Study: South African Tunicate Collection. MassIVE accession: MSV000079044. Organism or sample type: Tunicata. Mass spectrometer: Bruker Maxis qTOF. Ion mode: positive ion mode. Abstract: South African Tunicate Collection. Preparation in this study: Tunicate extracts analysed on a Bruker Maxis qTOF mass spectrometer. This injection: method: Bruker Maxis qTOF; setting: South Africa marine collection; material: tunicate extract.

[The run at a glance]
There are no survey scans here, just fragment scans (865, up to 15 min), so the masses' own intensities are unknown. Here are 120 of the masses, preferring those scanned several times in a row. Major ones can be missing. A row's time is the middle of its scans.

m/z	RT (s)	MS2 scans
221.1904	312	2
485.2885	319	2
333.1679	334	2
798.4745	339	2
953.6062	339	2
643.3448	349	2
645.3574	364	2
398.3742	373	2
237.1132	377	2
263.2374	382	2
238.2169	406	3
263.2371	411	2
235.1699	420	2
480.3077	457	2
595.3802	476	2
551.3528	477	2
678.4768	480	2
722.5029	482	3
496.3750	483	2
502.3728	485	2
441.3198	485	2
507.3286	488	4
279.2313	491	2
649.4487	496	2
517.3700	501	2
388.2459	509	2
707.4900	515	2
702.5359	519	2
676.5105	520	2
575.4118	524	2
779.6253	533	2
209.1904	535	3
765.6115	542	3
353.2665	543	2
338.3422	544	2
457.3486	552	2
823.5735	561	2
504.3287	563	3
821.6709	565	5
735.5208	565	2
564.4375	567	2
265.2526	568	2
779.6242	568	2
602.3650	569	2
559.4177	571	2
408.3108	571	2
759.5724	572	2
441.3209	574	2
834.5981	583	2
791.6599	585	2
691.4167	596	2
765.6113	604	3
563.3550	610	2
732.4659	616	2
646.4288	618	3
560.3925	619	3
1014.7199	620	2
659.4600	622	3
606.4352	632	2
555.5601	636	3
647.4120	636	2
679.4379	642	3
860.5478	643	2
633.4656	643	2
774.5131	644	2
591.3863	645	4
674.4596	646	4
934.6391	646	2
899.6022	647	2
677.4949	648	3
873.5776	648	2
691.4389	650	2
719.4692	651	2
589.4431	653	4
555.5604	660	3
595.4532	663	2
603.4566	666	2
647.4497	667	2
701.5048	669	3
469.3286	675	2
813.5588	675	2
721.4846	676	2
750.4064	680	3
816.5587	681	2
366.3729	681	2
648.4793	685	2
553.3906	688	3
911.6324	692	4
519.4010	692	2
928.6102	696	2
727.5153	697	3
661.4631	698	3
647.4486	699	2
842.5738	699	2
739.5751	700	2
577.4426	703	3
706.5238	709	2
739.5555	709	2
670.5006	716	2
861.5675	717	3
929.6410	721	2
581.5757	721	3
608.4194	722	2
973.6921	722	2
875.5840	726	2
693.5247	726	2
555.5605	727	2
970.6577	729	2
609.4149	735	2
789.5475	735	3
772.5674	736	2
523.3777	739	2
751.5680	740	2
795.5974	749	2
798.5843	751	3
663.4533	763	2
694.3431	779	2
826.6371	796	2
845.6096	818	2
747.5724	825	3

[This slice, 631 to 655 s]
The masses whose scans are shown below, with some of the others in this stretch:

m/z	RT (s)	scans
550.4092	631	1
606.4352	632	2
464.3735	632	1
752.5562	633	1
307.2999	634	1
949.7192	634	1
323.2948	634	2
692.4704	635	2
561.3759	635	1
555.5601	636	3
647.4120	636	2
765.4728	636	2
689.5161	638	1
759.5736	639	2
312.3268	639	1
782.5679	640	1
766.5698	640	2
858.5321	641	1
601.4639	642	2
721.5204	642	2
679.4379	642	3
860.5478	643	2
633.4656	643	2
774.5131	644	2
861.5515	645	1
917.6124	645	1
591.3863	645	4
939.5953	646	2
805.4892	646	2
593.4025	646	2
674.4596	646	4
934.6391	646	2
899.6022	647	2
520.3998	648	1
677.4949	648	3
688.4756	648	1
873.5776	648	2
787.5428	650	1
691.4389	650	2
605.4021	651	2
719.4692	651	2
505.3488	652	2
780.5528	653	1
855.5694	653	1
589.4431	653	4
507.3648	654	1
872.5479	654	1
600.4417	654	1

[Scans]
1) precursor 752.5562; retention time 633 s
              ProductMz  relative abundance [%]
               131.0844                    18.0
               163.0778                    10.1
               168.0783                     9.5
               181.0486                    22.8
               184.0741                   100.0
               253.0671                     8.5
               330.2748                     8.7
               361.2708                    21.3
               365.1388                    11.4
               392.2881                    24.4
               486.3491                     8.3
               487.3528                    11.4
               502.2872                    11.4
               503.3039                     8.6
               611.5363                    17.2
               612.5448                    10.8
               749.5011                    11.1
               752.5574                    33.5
Ion formula probably C43H79NO7P+. (p = 0.74). Class: Glycerophospholipids.
Assigned peaks:
168.0783: C5H15NO3P+
181.0486: C9H9O4+
184.0741: C5H15NO4P+
487.3528: C27H52O5P+
612.5448: C37H75NO3P+ (C6H4O4 lost)
752.5574: C43H79NO7P+ precursor

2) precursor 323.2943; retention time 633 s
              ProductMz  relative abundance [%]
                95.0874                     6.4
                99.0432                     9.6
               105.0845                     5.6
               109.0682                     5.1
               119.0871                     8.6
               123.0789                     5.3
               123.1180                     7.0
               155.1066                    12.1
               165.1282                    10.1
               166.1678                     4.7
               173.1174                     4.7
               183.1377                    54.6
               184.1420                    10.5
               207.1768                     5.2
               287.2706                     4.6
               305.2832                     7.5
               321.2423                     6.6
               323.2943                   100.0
Ion formula probably C21H39O2+. (p = 0.81).
Candidates for C21H38O2 [M+H]+, with the chance of each:
decyl undec-10-ynoate, C#CCCCCCCCCC(=O)OCCCCCCCCCC (17%)
3-Hexadecyl-5-methylfuran-2(5H)-one, CCCCCCCCCCCCCCCCC1=CC(C)OC1=O (10%)
other (73%)
Assigned peaks:
99.0432: C5H7O2+
123.1180: C9H15+
155.1066: C9H15O2+ (C12H24 lost)
165.1282: C11H17O+ (C10H22O lost)
183.1377: C11H19O2+ (C10H20 lost)
305.2832: C21H37O+ (H2O lost)
323.2943: C21H39O2+ precursor

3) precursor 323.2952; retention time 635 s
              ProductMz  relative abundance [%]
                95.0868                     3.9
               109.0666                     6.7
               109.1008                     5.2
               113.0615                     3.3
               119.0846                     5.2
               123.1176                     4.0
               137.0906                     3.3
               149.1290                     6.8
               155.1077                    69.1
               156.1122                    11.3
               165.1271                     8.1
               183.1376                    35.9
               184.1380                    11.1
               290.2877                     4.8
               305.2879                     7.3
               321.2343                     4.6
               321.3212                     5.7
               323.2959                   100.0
C21H39O2+; most likely C21H38O2 as [M+H]+. No structure assigned. (p = 0.83).
Assigned peaks:
95.0868: C7H11+
109.1008: C8H13+
119.0846: C9H11+
123.1176: C9H15+
155.1077: C9H15O2+ (C12H24 lost)
165.1271: C11H17O+ (C10H22O lost)
183.1376: C11H19O2+ (C10H20 lost)
323.2959: C21H39O2+ precursor

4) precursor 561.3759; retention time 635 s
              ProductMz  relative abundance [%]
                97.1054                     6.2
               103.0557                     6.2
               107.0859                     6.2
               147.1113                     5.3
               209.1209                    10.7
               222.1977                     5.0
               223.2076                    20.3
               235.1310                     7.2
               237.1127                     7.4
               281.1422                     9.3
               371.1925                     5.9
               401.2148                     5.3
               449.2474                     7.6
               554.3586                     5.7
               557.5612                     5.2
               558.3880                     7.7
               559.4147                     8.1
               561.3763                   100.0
By mass alone: 107.0859 C8H11+, 103.0557 C8H7+. No confident formula. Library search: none.

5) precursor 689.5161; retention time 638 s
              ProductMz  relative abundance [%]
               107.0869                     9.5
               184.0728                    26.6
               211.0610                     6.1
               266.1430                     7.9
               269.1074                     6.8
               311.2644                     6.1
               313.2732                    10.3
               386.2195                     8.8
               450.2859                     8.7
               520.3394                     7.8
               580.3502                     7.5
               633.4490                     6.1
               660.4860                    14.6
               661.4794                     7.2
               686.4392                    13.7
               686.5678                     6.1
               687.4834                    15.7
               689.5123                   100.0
By mass alone: 107.0869 C8H11+. No confident formula. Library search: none.

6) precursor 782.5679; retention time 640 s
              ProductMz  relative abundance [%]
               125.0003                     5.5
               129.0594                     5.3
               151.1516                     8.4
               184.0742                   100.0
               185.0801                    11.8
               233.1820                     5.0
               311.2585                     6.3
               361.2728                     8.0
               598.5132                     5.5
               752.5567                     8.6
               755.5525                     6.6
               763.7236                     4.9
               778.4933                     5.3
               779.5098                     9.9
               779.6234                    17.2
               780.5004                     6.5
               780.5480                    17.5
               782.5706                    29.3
C44H81NO8P+; most likely C44H80NO8P as [M+H]+. No structure assigned. (p = 0.88). Class: Glycerophospholipids.
Assigned peaks:
125.0003: C2H6O4P+
184.0742: C5H15NO4P+
311.2585: C19H35O3+
361.2728: C23H37O3+
752.5567: C43H79NO7P+ (CH2O lost)
782.5706: C44H81NO8P+ precursor

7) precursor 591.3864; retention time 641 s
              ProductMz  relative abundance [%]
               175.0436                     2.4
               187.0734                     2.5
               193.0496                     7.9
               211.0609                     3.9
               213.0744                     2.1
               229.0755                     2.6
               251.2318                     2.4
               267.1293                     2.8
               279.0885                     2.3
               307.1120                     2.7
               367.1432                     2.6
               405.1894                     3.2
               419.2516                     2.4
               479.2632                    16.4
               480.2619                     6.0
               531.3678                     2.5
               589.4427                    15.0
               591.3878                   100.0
Ion formula probably C32H56NaO8+. A better scan would help confirm this.

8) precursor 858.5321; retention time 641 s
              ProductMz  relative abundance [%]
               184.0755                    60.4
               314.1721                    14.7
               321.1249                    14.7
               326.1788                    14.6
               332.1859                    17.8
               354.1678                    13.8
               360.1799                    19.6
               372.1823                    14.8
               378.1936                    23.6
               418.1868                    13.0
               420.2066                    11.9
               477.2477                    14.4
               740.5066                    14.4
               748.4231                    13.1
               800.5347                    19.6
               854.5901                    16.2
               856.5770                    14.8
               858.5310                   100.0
No confident formula. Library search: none.

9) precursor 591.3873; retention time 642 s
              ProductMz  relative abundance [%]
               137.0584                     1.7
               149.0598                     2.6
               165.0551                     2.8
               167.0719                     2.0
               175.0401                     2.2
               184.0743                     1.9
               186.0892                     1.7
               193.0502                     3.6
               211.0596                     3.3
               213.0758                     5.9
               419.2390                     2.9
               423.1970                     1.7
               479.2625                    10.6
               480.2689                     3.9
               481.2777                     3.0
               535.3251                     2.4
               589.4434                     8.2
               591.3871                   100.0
C32H56NaO8+; most likely C32H56O8 as [M+Na]+. No structure assigned. (p = 0.79).
Assigned peaks:
137.0584: C6H10NaO2+
149.0598: C9H9O2+
165.0551: C9H9O3+
167.0719: C9H11O3+
175.0401: C10H7O3+
193.0502: C10H9O4+
213.0758: C10H13O5+
419.2390: C22H36NaO6+ (C10H20O2 lost)
423.1970: C20H32NaO8+ (C12H24 lost)
479.2625: C24H40NaO8+ (C8H16 lost)
535.3251: C28H48NaO8+ (C4H8 lost)
591.3871: C32H56NaO8+ precursor

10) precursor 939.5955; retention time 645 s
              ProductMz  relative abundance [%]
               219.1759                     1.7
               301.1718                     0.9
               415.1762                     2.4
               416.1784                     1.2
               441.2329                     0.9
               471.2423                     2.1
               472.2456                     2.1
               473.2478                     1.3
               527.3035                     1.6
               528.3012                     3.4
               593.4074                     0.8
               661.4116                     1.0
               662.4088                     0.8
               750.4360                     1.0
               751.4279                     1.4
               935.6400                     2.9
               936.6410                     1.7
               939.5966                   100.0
Tentatively CC(C)(C)c1cc(CCC(=O)OCC(CO)(COC(=O)CCc2cc(C(C)(C)C)c(O)c(C(C)(C)C)c2)COC(=O)CCc2cc(C(C)(C)C)c(O)c(C(C)(C)C)c2)cc(C(C)(C)C)c1O or a related isomer (C56H84O10, [M+Na]+). (p = 0.51).
Candidates for C56H84O10 [M+Na]+, with the chance of each:
CC(C)(C)c1cc(CCC(=O)OCC(CO)(COC(=O)CCc2cc(C(C)(C)C)c(O)c(C(C)(C)C)c2)COC(=O)CCc2cc(C(C)(C)C)c(O)c(C(C)(C)C)c2)cc(C(C)(C)C)c1O (43%)
COCC(COC(=O)CCc1cc(C(C)C)c(O)c(C(C)(C)C)c1)(COC(=O)CCc1cc(C(C)(C)C)c(O)c(C(C)(C)C)c1)COC(=O)CCc1cc(C(C)(C)C)c(O)c(C(C)(C)C)c1 (8%)
other (49%)
Assigned peaks:
219.1759: C15H23O+
471.2423: C27H35O7+
527.3035: C31H43O7+
939.5966: C56H84NaO10+ precursor

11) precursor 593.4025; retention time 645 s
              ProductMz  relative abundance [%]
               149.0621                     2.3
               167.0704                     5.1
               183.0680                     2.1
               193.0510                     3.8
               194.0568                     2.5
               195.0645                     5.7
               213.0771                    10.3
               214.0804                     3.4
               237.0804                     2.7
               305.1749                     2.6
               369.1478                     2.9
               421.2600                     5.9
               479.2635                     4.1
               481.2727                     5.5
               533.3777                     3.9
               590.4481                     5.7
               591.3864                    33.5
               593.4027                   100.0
Ion formula probably C32H58NaO8+.

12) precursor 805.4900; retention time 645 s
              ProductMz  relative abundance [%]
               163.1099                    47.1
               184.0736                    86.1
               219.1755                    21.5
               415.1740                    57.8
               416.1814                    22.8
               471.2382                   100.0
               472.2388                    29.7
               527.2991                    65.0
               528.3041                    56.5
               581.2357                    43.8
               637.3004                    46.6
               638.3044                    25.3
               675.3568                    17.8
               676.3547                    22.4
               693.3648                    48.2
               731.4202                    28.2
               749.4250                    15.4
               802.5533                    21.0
Losses from the precursor: C4H8 to 749.4250. No confident formula. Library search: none.

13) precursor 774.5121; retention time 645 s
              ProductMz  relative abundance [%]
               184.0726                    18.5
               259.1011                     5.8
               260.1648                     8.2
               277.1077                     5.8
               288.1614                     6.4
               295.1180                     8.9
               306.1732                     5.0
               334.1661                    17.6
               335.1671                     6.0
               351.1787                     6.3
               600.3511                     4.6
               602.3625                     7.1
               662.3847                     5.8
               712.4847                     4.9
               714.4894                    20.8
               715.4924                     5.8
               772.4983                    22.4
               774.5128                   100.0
Ion formula probably C44H73NO8P+. A better scan would help confirm this. (p = 0.59).
Assigned peaks:
184.0726: C5H15NO4P+
260.1648: C16H22NO2+
277.1077: C15H17O5+
288.1614: C17H22NO3+
334.1661: C18H24NO5+
602.3625: C34H53NO6P+ (C10H20O2 lost)
662.3847: C36H57NO8P+ (C8H16 lost)
714.4894: C42H69NO6P+ (C2H4O2 lost)
774.5128: C44H73NO8P+ precursor

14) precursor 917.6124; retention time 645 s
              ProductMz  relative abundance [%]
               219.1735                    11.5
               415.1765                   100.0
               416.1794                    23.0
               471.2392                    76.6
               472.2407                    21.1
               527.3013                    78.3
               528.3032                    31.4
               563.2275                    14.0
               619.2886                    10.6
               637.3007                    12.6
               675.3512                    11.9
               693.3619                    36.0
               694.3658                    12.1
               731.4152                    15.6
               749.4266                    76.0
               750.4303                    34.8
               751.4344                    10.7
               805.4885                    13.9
Elutes with scan 10, and the two masses fit one molecule, C56H84O10, as [M+Na]+ there and [M+H]+ here. [M+H]+ of C56H84O10; best candidate, uncertain: CC(C)(C)c1cc(CCC(=O)OCC(CO)(COC(=O)CCc2cc(C(C)(C)C)c(O)c(C(C)(C)C)c2)COC(=O)CCc2cc(C(C)(C)C)c(O)c(C(C)(C)C)c2)cc(C(C)(C)C)c1O. (p = 0.66).
Candidates for C56H84O10 [M+H]+, with the chance of each:
CC(C)(C)c1cc(CCC(=O)OCC(CO)(COC(=O)CCc2cc(C(C)(C)C)c(O)c(C(C)(C)C)c2)COC(=O)CCc2cc(C(C)(C)C)c(O)c(C(C)(C)C)c2)cc(C(C)(C)C)c1O (66%)
other (34%)
Assigned peaks:
219.1735: C15H23O+
415.1765: C23H27O7+
471.2392: C27H35O7+
527.3013: C31H43O7+
563.2275: C32H35O9+
619.2886: C36H43O9+
637.3007: C36H45O10+
675.3512: C40H51O9+
693.3619: C40H53O10+
731.4152: C44H59O9+ (C12H26O lost)
749.4266: C44H61O10+ (C12H24 lost)
805.4885: C48H69O10+ (C8H16 lost)

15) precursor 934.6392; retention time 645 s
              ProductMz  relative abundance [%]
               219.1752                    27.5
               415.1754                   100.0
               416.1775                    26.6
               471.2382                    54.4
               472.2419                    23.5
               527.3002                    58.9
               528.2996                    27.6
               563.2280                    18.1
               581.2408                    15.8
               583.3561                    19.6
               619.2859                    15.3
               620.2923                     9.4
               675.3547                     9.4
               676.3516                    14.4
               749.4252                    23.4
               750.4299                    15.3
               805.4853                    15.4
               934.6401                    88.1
Comes out with scan 10, and the two masses fit one molecule, C56H84O10, as [M+Na]+ there and [M+NH4]+ here. So this ion is probably C56H88NO10+.
Assigned peaks:
219.1752: C15H23O+
415.1754: C23H27O7+
471.2382: C27H35O7+
527.3002: C31H43O7+
528.2996: C30H42NO7+
581.2408: C32H37O10+
749.4252: C44H61O10+ (C12H27N lost)
805.4853: C48H69O10+ (C8H19N lost)
934.6401: C56H88NO10+ precursor

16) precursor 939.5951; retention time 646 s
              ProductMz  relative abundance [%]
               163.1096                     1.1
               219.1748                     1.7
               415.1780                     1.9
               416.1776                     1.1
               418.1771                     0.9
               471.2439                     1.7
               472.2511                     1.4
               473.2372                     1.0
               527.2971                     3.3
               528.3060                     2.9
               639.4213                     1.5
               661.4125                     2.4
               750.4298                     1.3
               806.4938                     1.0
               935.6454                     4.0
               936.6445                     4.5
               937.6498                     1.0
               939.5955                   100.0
Ion formula probably C56H84NaO10+. (p = 0.83).
Assigned peaks:
163.1096: C9H16NaO+
219.1748: C15H23O+
415.1780: C23H27O7+
639.4213: C37H60NaO7+
939.5955: C56H84NaO10+ precursor

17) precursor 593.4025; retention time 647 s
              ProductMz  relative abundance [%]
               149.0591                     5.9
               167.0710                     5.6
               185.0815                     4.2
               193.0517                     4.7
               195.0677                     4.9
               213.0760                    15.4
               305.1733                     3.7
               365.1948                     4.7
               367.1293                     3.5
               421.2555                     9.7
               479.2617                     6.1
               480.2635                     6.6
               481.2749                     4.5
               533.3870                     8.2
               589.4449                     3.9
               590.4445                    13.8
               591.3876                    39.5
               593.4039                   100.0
Ion formula probably C32H58NaO8+.

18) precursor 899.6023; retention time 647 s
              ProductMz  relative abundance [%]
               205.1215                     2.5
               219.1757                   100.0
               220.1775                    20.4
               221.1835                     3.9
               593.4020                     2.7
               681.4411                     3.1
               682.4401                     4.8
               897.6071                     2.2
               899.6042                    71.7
Ion formula probably C56H83O9+. (p = 0.67).
Candidates for C56H84O10 [M+H-H2O]+, with the chance of each:
CC(C)(C)c1cc(CCC(=O)OCC(CO)(COC(=O)CCc2cc(C(C)(C)C)c(O)c(C(C)(C)C)c2)COC(=O)CCc2cc(C(C)(C)C)c(O)c(C(C)(C)C)c2)cc(C(C)(C)C)c1O (32%)
other (68%)
Assigned peaks:
219.1757: C15H23O+
899.6042: C56H83O9+ precursor

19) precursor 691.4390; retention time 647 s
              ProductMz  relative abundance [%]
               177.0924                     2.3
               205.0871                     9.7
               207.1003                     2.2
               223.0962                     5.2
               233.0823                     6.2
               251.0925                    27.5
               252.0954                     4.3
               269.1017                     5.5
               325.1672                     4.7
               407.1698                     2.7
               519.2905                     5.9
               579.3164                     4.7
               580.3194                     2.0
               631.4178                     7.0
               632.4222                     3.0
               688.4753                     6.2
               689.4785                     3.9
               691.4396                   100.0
Ion formula probably C37H64NaO10+. (p = 0.59).
Assigned peaks:
177.0924: C11H13O2+
205.0871: C12H13O3+
233.0823: C13H13O4+
251.0925: C13H15O5+
325.1672: C17H25O6+
407.1698: C19H28NaO8+
519.2905: C27H44NaO8+ (C10H20O2 lost)
579.3164: C29H48NaO10+ (C8H16 lost)
631.4178: C35H60NaO8+ (C2H4O2 lost)
691.4396: C37H64NaO10+ precursor

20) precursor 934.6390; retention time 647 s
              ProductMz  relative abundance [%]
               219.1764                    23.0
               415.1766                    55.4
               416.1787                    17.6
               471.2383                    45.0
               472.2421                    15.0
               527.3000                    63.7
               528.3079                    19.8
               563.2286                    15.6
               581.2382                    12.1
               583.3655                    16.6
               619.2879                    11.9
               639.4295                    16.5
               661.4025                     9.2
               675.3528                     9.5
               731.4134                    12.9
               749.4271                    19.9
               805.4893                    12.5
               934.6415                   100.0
Appears at about the same time as scan 10, and the two masses fit one molecule, C56H84O10, as [M+Na]+ there and [M+NH4]+ here. Tentatively CC(C)(C)c1cc(CCC(=O)OCC(CO)(COC(=O)CCc2cc(C(C)(C)C)c(O)c(C(C)(C)C)c2)COC(=O)CCc2cc(C(C)(C)C)c(O)c(C(C)(C)C)c2)cc(C(C)(C)C)c1O or a related isomer (C56H84O10, [M+NH4]+). This ion alone may not settle the call. (p = 0.51).
Assigned peaks:
219.1764: C15H23O+
415.1766: C23H27O7+
471.2383: C27H35O7+
527.3000: C31H43O7+
581.2382: C32H37O10+
583.3655: C35H51O7+
639.4295: C39H59O7+
749.4271: C44H61O10+ (C12H27N lost)
805.4893: C48H69O10+ (C8H19N lost)
934.6415: C56H88NO10+ precursor

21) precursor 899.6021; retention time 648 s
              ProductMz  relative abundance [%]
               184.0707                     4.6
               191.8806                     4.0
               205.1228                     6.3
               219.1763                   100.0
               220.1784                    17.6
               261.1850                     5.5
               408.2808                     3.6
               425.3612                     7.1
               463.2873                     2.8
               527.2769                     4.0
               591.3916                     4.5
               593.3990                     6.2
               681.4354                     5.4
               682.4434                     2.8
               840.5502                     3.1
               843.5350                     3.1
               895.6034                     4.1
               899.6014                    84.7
Ion formula probably C56H83O9+. (p = 0.67).
Candidates for C56H84O10 [M+H-H2O]+, with the chance of each:
CC(C)(C)c1cc(CCC(=O)OCC(CO)(COC(=O)CCc2cc(C(C)(C)C)c(O)c(C(C)(C)C)c2)COC(=O)CCc2cc(C(C)(C)C)c(O)c(C(C)(C)C)c2)cc(C(C)(C)C)c1O (32%)
other (68%)
Assigned peaks:
205.1228: C13H17O2+
219.1763: C15H23O+
261.1850: C17H25O2+
425.3612: C26H49O4+
591.3916: C34H55O8+
593.3990: C41H53O3+
681.4354: C41H61O8+
899.6014: C56H83O9+ precursor

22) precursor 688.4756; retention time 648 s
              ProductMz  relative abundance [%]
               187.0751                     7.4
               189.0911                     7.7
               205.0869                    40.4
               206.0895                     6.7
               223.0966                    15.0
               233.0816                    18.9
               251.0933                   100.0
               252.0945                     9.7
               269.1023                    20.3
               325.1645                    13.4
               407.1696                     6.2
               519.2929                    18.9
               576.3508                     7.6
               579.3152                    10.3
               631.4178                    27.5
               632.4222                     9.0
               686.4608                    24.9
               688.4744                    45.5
Tentative formulas, best first: C40H66NO8+ 0.28. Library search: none.

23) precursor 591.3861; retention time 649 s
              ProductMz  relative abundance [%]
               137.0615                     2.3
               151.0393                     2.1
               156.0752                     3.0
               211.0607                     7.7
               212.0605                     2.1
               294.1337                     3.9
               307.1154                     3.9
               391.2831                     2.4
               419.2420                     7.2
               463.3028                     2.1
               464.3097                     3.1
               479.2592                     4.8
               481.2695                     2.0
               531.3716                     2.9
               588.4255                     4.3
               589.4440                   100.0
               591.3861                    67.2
Ion formula probably C32H56NaO8+.

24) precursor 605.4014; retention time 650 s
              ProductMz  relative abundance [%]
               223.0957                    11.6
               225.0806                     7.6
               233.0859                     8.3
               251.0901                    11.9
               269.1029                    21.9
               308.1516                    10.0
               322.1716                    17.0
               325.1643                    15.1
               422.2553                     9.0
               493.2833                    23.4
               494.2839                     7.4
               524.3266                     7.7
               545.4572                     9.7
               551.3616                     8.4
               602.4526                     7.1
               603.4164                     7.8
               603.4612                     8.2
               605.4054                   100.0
Ion formula probably C33H58NaO8+. A better scan would help confirm this.

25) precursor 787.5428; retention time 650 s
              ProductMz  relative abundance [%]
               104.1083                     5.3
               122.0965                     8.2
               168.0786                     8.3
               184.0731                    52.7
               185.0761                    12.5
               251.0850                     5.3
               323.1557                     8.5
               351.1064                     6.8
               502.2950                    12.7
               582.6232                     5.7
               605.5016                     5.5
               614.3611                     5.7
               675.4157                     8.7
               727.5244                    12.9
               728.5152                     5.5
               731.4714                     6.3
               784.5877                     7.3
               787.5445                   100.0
Losses from the precursor: C2H4O2 to 727.5244. By mass alone: 122.0965 C8H12N+, 104.1083 C5H14NO+. No confident formula. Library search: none.

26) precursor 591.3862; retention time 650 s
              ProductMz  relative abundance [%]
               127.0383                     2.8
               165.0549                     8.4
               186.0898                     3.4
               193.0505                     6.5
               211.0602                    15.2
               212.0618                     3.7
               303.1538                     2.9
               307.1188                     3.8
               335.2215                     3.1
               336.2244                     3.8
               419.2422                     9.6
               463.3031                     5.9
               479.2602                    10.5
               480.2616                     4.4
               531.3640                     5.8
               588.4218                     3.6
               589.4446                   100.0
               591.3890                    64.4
Ion formula probably C32H56NaO8+.

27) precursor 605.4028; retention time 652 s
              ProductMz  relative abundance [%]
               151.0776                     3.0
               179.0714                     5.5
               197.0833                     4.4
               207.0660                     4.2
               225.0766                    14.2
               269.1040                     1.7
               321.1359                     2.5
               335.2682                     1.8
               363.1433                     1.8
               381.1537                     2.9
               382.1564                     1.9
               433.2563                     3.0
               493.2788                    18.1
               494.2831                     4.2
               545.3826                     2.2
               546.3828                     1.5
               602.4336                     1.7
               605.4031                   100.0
C33H58NaO8+; most likely C33H58O8 as [M+Na]+. No structure assigned. (p = 0.77).
Assigned peaks:
179.0714: C10H11O3+
207.0660: C11H11O4+
225.0766: C11H13O5+
269.1040: C13H17O6+
321.1359: C17H21O6+
363.1433: C17H24NaO7+
381.1537: C17H26NaO8+
433.2563: C23H38NaO6+ (C10H20O2 lost)
493.2788: C25H42NaO8+ (C8H16 lost)
545.3826: C31H54NaO6+ (C2H4O2 lost)
605.4031: C33H58NaO8+ precursor

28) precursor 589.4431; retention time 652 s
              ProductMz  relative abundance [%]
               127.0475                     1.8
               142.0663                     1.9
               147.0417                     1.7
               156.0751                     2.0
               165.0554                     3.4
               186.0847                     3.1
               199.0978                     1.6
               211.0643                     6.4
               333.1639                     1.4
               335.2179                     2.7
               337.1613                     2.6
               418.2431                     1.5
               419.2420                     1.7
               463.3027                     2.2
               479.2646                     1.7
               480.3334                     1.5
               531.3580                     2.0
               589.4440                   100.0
By mass alone: 142.0663 C10H8N+. No confident formula. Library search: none.

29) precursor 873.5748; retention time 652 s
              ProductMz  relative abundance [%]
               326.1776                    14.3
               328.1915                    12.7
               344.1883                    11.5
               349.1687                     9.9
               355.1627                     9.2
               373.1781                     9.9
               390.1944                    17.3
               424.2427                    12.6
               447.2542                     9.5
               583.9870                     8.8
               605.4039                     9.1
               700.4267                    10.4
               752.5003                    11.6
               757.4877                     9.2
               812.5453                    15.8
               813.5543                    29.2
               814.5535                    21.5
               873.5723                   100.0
Losses from the precursor: C2H4O2 to 813.5543. No confident formula. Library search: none.

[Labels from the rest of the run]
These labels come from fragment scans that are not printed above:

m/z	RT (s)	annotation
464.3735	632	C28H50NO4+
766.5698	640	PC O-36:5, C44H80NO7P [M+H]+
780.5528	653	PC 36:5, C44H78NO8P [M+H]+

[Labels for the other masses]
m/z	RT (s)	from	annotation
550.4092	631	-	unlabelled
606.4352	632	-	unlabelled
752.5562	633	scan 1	tentatively C43H79NO7P+
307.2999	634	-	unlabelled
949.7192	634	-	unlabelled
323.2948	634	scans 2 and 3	probably C21H38O2 [M+H]+
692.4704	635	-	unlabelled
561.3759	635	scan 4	unlabelled
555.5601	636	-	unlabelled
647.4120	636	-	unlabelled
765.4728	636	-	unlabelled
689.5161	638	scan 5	unlabelled
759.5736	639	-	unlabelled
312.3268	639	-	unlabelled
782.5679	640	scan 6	probably C44H80NO8P [M+H]+
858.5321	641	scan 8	unlabelled
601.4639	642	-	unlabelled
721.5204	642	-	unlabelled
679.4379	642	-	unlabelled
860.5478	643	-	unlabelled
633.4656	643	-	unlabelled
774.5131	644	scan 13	tentatively C44H73NO8P+
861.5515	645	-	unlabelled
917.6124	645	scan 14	tentatively CC(C)(C)c1cc(CCC(=O)OCC(CO)(COC(=O)CCc2cc(C(C)(C)C)c(O)c(C(C)(C)C)c2)COC(=O)CCc2cc(C(C)(C)C)c(O)c(C(C)(C)C)c2)cc(C(C)(C)C)c1O, C56H84O10 [M+H]+, usually a lab contaminant
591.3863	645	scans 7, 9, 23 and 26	probably C32H56O8 [M+Na]+
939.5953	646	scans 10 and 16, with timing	probably [M+Na]+ of the molecule that gives 917.6124 (C56H84O10), usually a lab contaminant
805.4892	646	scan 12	unlabelled
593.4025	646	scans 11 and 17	tentatively C32H58NaO8+
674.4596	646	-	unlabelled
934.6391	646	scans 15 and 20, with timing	probably [M+NH4]+ of the molecule that gives 917.6124 (C56H84O10), usually a lab contaminant
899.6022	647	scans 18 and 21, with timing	probably [M+H-H2O]+ of the molecule that gives 917.6124 (C56H84O10), usually a lab contaminant
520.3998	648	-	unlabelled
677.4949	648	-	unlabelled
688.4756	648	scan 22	unlabelled
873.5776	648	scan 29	unlabelled
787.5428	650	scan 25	unlabelled
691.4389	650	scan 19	tentatively C37H64NaO10+
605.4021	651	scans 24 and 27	probably C33H58O8 [M+Na]+
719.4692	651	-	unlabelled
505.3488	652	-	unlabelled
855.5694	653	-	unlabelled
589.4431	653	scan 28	unlabelled
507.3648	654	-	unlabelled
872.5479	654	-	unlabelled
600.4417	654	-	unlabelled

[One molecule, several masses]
- At 645 s, 4 masses probably come from one molecule, tentatively CC(C)(C)c1cc(CCC(=O)OCC(CO)(COC(=O)CCc2cc(C(C)(C)C)c(O)c(C(C)(C)C)c2)COC(=O)CCc2cc(C(C)(C)C)c(O)c(C(C)(C)C)c2)cc(C(C)(C)C)c1O (C56H84O10), usually a lab contaminant: 917.6124 [M+H]+, 939.5953 [M+Na]+, 934.6391 [M+NH4]+ and 899.6022 [M+H-H2O]+.